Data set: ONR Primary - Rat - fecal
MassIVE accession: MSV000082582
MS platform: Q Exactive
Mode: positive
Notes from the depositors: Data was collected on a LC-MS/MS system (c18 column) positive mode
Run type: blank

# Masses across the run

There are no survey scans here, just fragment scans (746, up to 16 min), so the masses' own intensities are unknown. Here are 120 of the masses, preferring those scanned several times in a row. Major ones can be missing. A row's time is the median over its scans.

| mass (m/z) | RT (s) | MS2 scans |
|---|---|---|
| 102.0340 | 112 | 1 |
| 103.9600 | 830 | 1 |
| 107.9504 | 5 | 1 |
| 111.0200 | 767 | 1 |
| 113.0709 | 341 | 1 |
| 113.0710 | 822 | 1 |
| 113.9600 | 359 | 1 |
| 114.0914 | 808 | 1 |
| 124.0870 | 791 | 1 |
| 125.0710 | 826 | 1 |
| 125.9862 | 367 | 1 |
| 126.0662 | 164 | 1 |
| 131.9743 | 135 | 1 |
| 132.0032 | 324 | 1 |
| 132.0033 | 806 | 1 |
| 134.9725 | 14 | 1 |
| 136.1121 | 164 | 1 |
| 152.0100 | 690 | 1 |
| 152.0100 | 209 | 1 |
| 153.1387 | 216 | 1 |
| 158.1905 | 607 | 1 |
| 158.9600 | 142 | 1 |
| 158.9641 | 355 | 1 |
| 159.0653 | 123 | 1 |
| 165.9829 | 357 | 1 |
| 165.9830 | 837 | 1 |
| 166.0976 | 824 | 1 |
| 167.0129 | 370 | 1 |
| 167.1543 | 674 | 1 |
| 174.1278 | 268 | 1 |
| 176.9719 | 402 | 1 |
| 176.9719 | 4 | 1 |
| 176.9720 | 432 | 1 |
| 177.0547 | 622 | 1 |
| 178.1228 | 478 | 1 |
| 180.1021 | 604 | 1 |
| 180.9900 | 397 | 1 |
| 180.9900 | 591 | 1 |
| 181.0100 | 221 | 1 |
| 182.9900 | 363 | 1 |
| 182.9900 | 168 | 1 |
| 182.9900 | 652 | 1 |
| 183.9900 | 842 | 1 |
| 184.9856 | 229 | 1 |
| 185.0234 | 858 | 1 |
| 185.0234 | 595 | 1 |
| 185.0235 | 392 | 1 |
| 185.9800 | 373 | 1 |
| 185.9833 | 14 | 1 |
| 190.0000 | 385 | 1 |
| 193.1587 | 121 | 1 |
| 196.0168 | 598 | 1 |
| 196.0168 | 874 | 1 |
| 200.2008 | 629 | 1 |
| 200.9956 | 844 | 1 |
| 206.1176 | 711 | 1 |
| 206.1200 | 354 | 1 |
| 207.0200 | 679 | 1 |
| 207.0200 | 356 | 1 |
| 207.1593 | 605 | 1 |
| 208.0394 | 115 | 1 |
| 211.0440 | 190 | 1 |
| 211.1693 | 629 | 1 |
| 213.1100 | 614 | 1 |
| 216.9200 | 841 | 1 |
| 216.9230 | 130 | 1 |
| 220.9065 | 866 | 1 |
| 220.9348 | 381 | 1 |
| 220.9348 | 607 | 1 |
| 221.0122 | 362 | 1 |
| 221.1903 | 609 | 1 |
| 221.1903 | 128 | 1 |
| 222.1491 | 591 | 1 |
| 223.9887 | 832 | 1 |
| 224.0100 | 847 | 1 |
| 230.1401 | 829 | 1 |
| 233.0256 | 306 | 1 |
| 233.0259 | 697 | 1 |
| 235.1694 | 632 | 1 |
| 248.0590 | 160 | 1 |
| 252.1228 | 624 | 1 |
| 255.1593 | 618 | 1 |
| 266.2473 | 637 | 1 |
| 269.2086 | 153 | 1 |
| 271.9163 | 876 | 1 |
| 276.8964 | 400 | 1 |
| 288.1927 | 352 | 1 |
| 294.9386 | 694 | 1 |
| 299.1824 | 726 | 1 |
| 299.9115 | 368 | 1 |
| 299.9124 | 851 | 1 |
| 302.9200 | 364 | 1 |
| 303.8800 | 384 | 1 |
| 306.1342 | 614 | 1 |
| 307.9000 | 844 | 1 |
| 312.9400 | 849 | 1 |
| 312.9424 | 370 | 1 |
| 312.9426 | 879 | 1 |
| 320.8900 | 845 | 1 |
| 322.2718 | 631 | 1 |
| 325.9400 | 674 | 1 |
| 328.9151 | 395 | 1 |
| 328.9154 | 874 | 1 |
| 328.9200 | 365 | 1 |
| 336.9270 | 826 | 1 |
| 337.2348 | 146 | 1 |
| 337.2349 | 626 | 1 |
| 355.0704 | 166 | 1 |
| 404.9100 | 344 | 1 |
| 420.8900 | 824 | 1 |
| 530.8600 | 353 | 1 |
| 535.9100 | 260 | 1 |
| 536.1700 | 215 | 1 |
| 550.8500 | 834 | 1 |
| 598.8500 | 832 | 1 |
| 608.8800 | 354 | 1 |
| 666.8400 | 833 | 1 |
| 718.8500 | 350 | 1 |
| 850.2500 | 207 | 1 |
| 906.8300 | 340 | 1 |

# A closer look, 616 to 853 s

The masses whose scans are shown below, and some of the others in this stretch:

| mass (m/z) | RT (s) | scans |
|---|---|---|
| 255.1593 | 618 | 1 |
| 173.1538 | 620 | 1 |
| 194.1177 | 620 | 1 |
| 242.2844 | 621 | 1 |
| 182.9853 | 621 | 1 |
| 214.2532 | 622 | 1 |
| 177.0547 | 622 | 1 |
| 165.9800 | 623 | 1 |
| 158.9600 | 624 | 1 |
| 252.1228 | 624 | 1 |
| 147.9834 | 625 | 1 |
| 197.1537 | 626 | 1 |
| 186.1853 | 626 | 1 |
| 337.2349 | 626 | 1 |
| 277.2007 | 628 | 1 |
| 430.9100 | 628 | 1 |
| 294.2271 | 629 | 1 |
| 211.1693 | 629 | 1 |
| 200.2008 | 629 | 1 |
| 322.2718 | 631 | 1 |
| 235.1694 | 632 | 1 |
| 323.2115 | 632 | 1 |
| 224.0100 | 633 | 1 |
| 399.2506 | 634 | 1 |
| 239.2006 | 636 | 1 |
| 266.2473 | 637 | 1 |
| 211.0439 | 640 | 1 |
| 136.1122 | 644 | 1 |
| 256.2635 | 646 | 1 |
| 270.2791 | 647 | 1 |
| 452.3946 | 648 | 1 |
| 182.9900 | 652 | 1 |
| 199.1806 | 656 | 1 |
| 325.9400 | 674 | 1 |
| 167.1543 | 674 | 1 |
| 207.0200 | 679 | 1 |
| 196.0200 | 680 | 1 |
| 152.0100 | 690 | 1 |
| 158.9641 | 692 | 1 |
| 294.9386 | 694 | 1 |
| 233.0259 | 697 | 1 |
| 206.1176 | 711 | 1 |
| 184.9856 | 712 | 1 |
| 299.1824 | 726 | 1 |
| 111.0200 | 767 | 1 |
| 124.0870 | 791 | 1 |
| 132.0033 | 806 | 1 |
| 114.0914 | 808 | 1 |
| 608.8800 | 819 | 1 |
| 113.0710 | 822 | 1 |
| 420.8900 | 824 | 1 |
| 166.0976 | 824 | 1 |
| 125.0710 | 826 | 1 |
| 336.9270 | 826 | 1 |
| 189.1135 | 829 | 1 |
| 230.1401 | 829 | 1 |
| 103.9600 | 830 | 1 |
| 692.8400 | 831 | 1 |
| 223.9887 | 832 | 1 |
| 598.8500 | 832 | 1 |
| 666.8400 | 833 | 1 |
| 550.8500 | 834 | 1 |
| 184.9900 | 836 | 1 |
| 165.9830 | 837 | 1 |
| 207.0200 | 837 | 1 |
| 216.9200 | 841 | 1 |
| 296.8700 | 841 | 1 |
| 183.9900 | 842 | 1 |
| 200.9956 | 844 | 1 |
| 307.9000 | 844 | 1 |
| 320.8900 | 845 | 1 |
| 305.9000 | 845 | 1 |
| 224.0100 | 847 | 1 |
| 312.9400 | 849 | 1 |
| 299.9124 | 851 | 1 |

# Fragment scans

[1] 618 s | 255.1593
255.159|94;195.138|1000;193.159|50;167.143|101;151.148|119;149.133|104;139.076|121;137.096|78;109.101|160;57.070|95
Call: The ion is C14H23O4+. Confidence 0.99.
Peak formulas, by exact mass:
m/z 255.159 precursor
m/z 195.138 C12H19O2+ loss of C2H4O2
m/z 193.159 C13H21O+ loss of CH2O3
m/z 167.143 C11H19O+ loss of C3H4O3
m/z 151.148 C11H19+
m/z 149.133 C11H17+
m/z 139.076 C8H11O2+
m/z 137.096 C9H13O+
m/z 109.101 C8H13+
m/z 57.070 C4H9+

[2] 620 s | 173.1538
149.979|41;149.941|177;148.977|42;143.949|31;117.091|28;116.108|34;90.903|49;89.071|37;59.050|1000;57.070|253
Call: Likely formula C10H20O2 ([M+H]+, ion C10H21O2+). Confidence 0.97.
Ranked candidates for C10H20O2 [M+H]+:
Heptanal propyleneglycol acetal, CCCCCCC1OCC(C)O1 (26%)
not listed (74%)
Peak formulas, by exact mass:
m/z 59.050 C3H7O+
m/z 57.070 C4H9+

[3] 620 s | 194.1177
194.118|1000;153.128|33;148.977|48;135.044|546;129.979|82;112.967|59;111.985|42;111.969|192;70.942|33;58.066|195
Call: Likely formula C11H16NO2 ([M]+, ion C11H16NO2+). Confidence 0.74.
Ranked candidates for C11H16NO2 [M]+:
(4-carboxyphenyl)methyl-trimethylazanium, C[N+](C)(C)Cc1ccc(C(=O)O)cc1 (32%)
not listed (68%)
Peak formulas, by exact mass:
m/z 194.118 precursor
m/z 135.044 C8H7O2+ loss of C3H9N
m/z 58.066 C3H8N+

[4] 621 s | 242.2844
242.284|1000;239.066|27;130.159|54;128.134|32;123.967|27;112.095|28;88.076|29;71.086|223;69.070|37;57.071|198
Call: The ion is C16H36N+. Confidence 1.00. Likely class: Organonitrogen compounds.
Peak formulas, by exact mass:
m/z 242.284 precursor
m/z 130.159 C8H20N+
m/z 71.086 C5H11+
m/z 69.070 C5H9+
m/z 57.071 C4H9+

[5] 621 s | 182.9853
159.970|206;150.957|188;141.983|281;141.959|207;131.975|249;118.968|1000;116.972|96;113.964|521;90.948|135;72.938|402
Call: Likely inorganic or metal-containing ion. Confidence 0.80.

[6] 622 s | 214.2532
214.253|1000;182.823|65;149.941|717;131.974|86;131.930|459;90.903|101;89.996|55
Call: Tentative composition C14H32N+. Some main peaks are unassigned, so the spectrum may be mixed.

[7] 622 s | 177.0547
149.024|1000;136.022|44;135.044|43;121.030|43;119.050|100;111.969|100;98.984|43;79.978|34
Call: Monoethyl phthalate, CCOC(=O)c1ccccc1C(=O)O or a close isomer (C10H10O4, [M+H-H2O]+). Confidence 0.91.
Ranked candidates for C10H10O4 [M+H-H2O]+:
Monoethyl phthalate, CCOC(=O)c1ccccc1C(=O)O (44%)
not listed (56%)
Peak formulas, by exact mass:
m/z 149.024 C8H5O3+ loss of C2H4
m/z 135.044 C8H7O2+ loss of C2H2O
m/z 119.050 C8H7O+ loss of C2H2O2

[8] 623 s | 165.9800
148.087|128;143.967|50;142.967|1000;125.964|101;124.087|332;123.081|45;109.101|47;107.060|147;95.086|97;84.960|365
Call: Likely inorganic or metal-containing ion. A better scan would help confirm this. Confidence 0.78.

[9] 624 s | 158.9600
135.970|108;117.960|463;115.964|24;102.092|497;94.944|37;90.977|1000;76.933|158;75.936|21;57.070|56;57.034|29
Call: Likely inorganic or metal-containing ion. Confidence 0.80.

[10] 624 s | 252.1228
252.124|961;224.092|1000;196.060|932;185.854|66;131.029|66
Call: Tentatively CCOC(=O)c1cc(C(=O)OCC)c(C)nc1C (C13H17NO4, [M+H]+). Confidence 0.51.
Ranked candidates for C13H17NO4 [M+H]+:
CCOC(=O)c1cc(C(=O)OCC)c(C)nc1C (51%)
not listed (49%)
Peak formulas, by exact mass:
m/z 252.124 precursor
m/z 224.092 C11H14NO4+ loss of C2H4
m/z 196.060 C9H10NO4+ loss of C4H8

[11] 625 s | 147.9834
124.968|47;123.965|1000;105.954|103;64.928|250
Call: Likely inorganic or metal-containing ion. Confidence 0.80.

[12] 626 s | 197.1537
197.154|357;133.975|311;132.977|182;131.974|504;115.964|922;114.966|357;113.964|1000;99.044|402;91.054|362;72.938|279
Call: Tentative composition C12H21O2+. Some main peaks are unassigned, so the spectrum may be mixed.

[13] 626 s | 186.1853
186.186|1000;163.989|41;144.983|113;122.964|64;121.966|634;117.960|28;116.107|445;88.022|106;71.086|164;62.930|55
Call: Likely formula C11H23NO ([M+H]+, ion C11H24NO+).

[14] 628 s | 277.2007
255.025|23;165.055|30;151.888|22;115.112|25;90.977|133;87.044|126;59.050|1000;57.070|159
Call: Likely formula C14H28O5 ([M+H]+, ion C14H29O5+). Confidence 0.98.
Peak formulas, by exact mass:
m/z 87.044 C4H7O2+
m/z 59.050 C3H7O+
m/z 57.070 C4H9+

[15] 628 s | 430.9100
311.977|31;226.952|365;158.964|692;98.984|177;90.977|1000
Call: Likely salt cluster ion. Confidence 0.80.

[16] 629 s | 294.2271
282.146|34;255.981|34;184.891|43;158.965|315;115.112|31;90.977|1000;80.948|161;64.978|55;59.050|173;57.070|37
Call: Elutes with scan 14, and the two masses fit one molecule, C14H28O5, as [M+H]+ there and [M+NH4]+ here. So this ion is probably C14H32NO5+.

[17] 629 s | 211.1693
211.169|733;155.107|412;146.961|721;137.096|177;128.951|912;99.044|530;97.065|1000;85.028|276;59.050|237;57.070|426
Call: Likely formula C13H22O2 ([M+H]+, ion C13H23O2+). Confidence 0.96.
Peak formulas, by exact mass:
m/z 211.169 precursor
m/z 155.107 C9H15O2+ loss of C4H8
m/z 137.096 C9H13O+ loss of C4H10O
m/z 99.044 C5H7O2+
m/z 97.065 C6H9O+
m/z 85.028 C4H5O2+
m/z 59.050 C3H7O+
m/z 57.070 C4H9+

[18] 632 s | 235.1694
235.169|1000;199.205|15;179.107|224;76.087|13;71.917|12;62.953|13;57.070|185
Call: Likely formula C15H22O2 ([M+H]+, ion C15H23O2+). Confidence 0.95.
Ranked candidates for C15H22O2 [M+H]+:
3,5-Ditert-butyl-4-hydroxybenzaldehyde, CC(C)(C)c1cc(C=O)cc(C(C)(C)C)c1O (47%)
3,5-Di-tert-butylsalicylaldehyde, CC(C)(C)c1cc(C=O)c(O)c(C(C)(C)C)c1 (9%)
not listed (44%)
Peak formulas, by exact mass:
m/z 235.169 precursor
m/z 179.107 C11H15O2+ loss of C4H8
m/z 57.070 C4H9+

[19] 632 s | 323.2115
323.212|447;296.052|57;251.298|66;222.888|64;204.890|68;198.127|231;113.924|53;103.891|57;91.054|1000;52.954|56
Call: Likely formula C21H26N2O ([M+H]+, ion C21H27N2O+). Confidence 0.96.
Ranked candidates for C21H26N2O [M+H]+:
CCC(=O)N(c1ccccc1)C1CCN(Cc2ccccc2)CC1 (39%)
not listed (61%)
Peak formulas, by exact mass:
m/z 323.212 precursor
m/z 198.127 C14H16N+
m/z 91.054 C7H7+

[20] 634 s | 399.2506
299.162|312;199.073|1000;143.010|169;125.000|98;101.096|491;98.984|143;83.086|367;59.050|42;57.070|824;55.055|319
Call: Tri(butoxyethyl)phosphate, CCCCOCCOP(=O)(OCCOCCCC)OCCOCCCC or a close isomer (C18H39O7P, [M+H]+). Confidence 0.96.
Ranked candidates for C18H39O7P [M+H]+:
Tri(butoxyethyl)phosphate, CCCCOCCOP(=O)(OCCOCCCC)OCCOCCCC (48%)
not listed (52%)
Peak formulas, by exact mass:
m/z 299.162 C12H28O6P+
m/z 199.073 C6H16O5P+
m/z 143.010 C2H8O5P+
m/z 125.000 C2H6O4P+
m/z 101.096 C6H13O+
m/z 98.984 H4O4P+
m/z 83.086 C6H11+
m/z 59.050 C3H7O+
m/z 57.070 C4H9+
m/z 55.055 C4H7+

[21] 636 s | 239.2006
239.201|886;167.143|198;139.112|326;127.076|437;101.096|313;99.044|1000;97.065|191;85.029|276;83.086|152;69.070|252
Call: The ion is C15H27O2+. Confidence 1.00.
Peak formulas, by exact mass:
m/z 239.201 precursor
m/z 167.143 C11H19O+ loss of C4H8O
m/z 139.112 C9H15O+
m/z 127.076 C7H11O2+
m/z 101.096 C6H13O+
m/z 99.044 C5H7O2+
m/z 97.065 C6H9O+
m/z 85.029 C4H5O2+
m/z 83.086 C6H11+
m/z 69.070 C5H9+

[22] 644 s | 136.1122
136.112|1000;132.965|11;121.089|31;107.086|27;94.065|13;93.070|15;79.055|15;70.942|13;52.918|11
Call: The ion is C9H14N+. Confidence 0.99.
Peak formulas, by exact mass:
m/z 136.112 precursor
m/z 121.089 C8H11N+•
m/z 107.086 C8H11+ loss of CH3N
m/z 94.065 C6H8N+ loss of C3H6
m/z 93.070 C7H9+ loss of C2H5N
m/z 79.055 C6H7+ loss of C3H7N

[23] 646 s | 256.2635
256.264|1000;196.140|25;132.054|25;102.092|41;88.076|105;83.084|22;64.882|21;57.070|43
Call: Likely formula C16H33NO ([M+H]+, ion C16H34NO+). Confidence 0.94.
Ranked candidates for C16H33NO [M+H]+:
Palmitamide, CCCCCCCCCCCCCCCC(N)=O (32%)
4-Dodecylmorpholine, CCCCCCCCCCCCN1CCOCC1 (4%)
not listed (64%)
Peak formulas, by exact mass:
m/z 256.264 precursor
m/z 102.092 C5H12NO+
m/z 88.076 C4H10NO+
m/z 57.070 C4H9+

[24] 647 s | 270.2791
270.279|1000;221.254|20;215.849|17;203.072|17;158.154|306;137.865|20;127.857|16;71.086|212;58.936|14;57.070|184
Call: Likely formula C17H35NO ([M+H]+, ion C17H36NO+). Confidence 0.97.
Ranked candidates for C17H35NO [M+H]+:
N,N-bis(2-ethylhexyl)formamide, CCCCC(CC)CN(C=O)CC(CC)CCCC (15%)
N,N-dioctylformamide, CCCCCCCCN(C=O)CCCCCCCC (6%)
N-octylnonanamide, CCCCCCCCNC(=O)CCCCCCCC (4%)
not listed (75%)
Peak formulas, by exact mass:
m/z 270.279 precursor
m/z 158.154 C9H20NO+
m/z 71.086 C5H11+
m/z 57.070 C4H9+

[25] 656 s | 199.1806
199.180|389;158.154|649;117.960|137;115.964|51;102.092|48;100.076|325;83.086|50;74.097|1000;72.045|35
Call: The ion is C11H23N2O+. Confidence 0.99.
Peak formulas, by exact mass:
m/z 199.180 precursor
m/z 158.154 C9H20NO+ loss of C2H3N
m/z 102.092 C5H12NO+ loss of C6H11N
m/z 100.076 C5H10NO+ loss of C6H13N
m/z 83.086 C6H11+
m/z 74.097 C4H12N+

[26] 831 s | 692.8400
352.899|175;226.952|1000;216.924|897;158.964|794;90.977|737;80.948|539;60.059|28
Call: Likely inorganic or metal-containing ion. Confidence 0.80.

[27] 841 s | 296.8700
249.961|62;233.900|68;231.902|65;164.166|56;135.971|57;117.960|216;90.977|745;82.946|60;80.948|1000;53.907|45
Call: Likely inorganic or metal-containing ion. Confidence 0.80.

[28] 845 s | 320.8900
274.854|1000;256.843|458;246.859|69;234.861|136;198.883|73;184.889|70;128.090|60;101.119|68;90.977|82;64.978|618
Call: Likely inorganic or metal-containing ion. Confidence 0.80.

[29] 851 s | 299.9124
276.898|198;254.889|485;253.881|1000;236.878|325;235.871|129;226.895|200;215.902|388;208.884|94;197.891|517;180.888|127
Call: Likely inorganic or metal-containing ion. Confidence 0.80.

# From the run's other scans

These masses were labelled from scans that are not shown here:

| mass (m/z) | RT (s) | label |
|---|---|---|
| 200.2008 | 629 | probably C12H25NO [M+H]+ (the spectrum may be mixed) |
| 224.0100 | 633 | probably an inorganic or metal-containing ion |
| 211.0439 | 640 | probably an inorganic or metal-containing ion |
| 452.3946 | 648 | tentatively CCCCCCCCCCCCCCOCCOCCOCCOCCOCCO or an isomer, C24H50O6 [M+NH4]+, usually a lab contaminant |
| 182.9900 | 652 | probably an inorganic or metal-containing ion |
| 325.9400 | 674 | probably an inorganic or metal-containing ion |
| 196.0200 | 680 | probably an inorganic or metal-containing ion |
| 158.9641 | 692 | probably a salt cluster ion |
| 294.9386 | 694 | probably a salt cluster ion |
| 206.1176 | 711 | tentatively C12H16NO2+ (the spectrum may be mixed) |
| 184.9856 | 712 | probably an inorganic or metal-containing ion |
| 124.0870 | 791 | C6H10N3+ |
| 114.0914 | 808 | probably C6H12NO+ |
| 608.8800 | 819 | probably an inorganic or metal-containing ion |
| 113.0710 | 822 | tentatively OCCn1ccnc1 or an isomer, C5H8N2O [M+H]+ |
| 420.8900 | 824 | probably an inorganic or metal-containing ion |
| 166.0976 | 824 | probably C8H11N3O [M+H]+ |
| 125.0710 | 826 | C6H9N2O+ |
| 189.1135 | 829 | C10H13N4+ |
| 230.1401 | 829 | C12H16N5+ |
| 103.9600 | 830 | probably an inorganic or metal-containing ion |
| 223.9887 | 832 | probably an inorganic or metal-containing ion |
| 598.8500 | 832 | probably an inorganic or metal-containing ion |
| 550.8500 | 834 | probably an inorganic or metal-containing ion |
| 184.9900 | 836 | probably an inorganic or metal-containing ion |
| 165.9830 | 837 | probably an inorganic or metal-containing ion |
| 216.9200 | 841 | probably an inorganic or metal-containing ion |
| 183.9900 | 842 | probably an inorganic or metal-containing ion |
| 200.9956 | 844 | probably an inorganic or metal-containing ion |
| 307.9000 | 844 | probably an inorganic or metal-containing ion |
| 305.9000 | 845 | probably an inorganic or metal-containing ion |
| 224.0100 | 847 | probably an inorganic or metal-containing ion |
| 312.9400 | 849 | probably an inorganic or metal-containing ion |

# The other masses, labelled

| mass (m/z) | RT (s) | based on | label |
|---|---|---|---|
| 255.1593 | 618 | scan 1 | C14H23O4+ |
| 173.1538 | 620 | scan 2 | probably C10H20O2 [M+H]+ |
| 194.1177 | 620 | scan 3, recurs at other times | probably C11H16NO2 [M]+ (perhaps background, or a peak's tail) |
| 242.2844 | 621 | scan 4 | C16H36N+ |
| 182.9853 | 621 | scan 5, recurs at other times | probably an inorganic or metal-containing ion (perhaps background, or a peak's tail) |
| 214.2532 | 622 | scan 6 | tentatively C14H32N+ (the spectrum may be mixed) |
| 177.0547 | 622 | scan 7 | Monoethyl phthalate or an isomer, C10H10O4 [M+H-H2O]+, usually a lab contaminant |
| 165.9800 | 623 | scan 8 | probably an inorganic or metal-containing ion |
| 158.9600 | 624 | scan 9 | probably an inorganic or metal-containing ion |
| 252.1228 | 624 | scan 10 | tentatively CCOC(=O)c1cc(C(=O)OCC)c(C)nc1C, C13H17NO4 [M+H]+ |
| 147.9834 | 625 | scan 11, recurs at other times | probably an inorganic or metal-containing ion (perhaps background, or a peak's tail) |
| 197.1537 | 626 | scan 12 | tentatively C12H21O2+ (the spectrum may be mixed) |
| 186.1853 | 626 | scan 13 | probably C11H23NO [M+H]+ |
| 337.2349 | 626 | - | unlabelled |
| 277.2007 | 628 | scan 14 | probably C14H28O5 [M+H]+ |
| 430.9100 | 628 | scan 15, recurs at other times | probably a salt cluster ion (perhaps background, or a peak's tail) |
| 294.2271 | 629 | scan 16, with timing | probably [M+NH4]+ of the molecule that gives 277.2007 (C14H28O5) |
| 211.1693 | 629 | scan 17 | probably C13H22O2 [M+H]+ |
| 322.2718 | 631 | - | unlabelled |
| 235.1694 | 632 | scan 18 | probably C15H22O2 [M+H]+ |
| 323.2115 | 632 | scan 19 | probably C21H26N2O [M+H]+ |
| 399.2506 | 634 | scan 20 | Tri(butoxyethyl)phosphate or an isomer, C18H39O7P [M+H]+, usually a lab contaminant |
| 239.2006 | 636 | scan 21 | C15H27O2+ |
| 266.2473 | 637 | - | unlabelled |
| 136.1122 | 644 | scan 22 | C9H14N+ |
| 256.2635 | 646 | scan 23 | probably C16H33NO [M+H]+ |
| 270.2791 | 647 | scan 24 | probably C17H35NO [M+H]+ |
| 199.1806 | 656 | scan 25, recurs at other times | C11H23N2O+ (perhaps background, or a peak's tail) |
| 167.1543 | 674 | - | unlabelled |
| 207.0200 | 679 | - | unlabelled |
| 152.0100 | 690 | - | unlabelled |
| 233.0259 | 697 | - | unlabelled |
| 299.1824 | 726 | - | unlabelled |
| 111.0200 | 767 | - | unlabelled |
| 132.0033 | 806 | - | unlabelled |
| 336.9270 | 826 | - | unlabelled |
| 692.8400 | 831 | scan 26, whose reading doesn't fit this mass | unlabelled |
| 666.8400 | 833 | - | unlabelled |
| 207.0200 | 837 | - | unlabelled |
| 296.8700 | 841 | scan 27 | probably an inorganic or metal-containing ion |
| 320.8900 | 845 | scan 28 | probably an inorganic or metal-containing ion |
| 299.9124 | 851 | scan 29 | probably an inorganic or metal-containing ion |

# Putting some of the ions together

- At 628 s, 2 masses probably come from one molecule, C14H28O5: 277.2007 [M+H]+ and 294.2271 [M+NH4]+.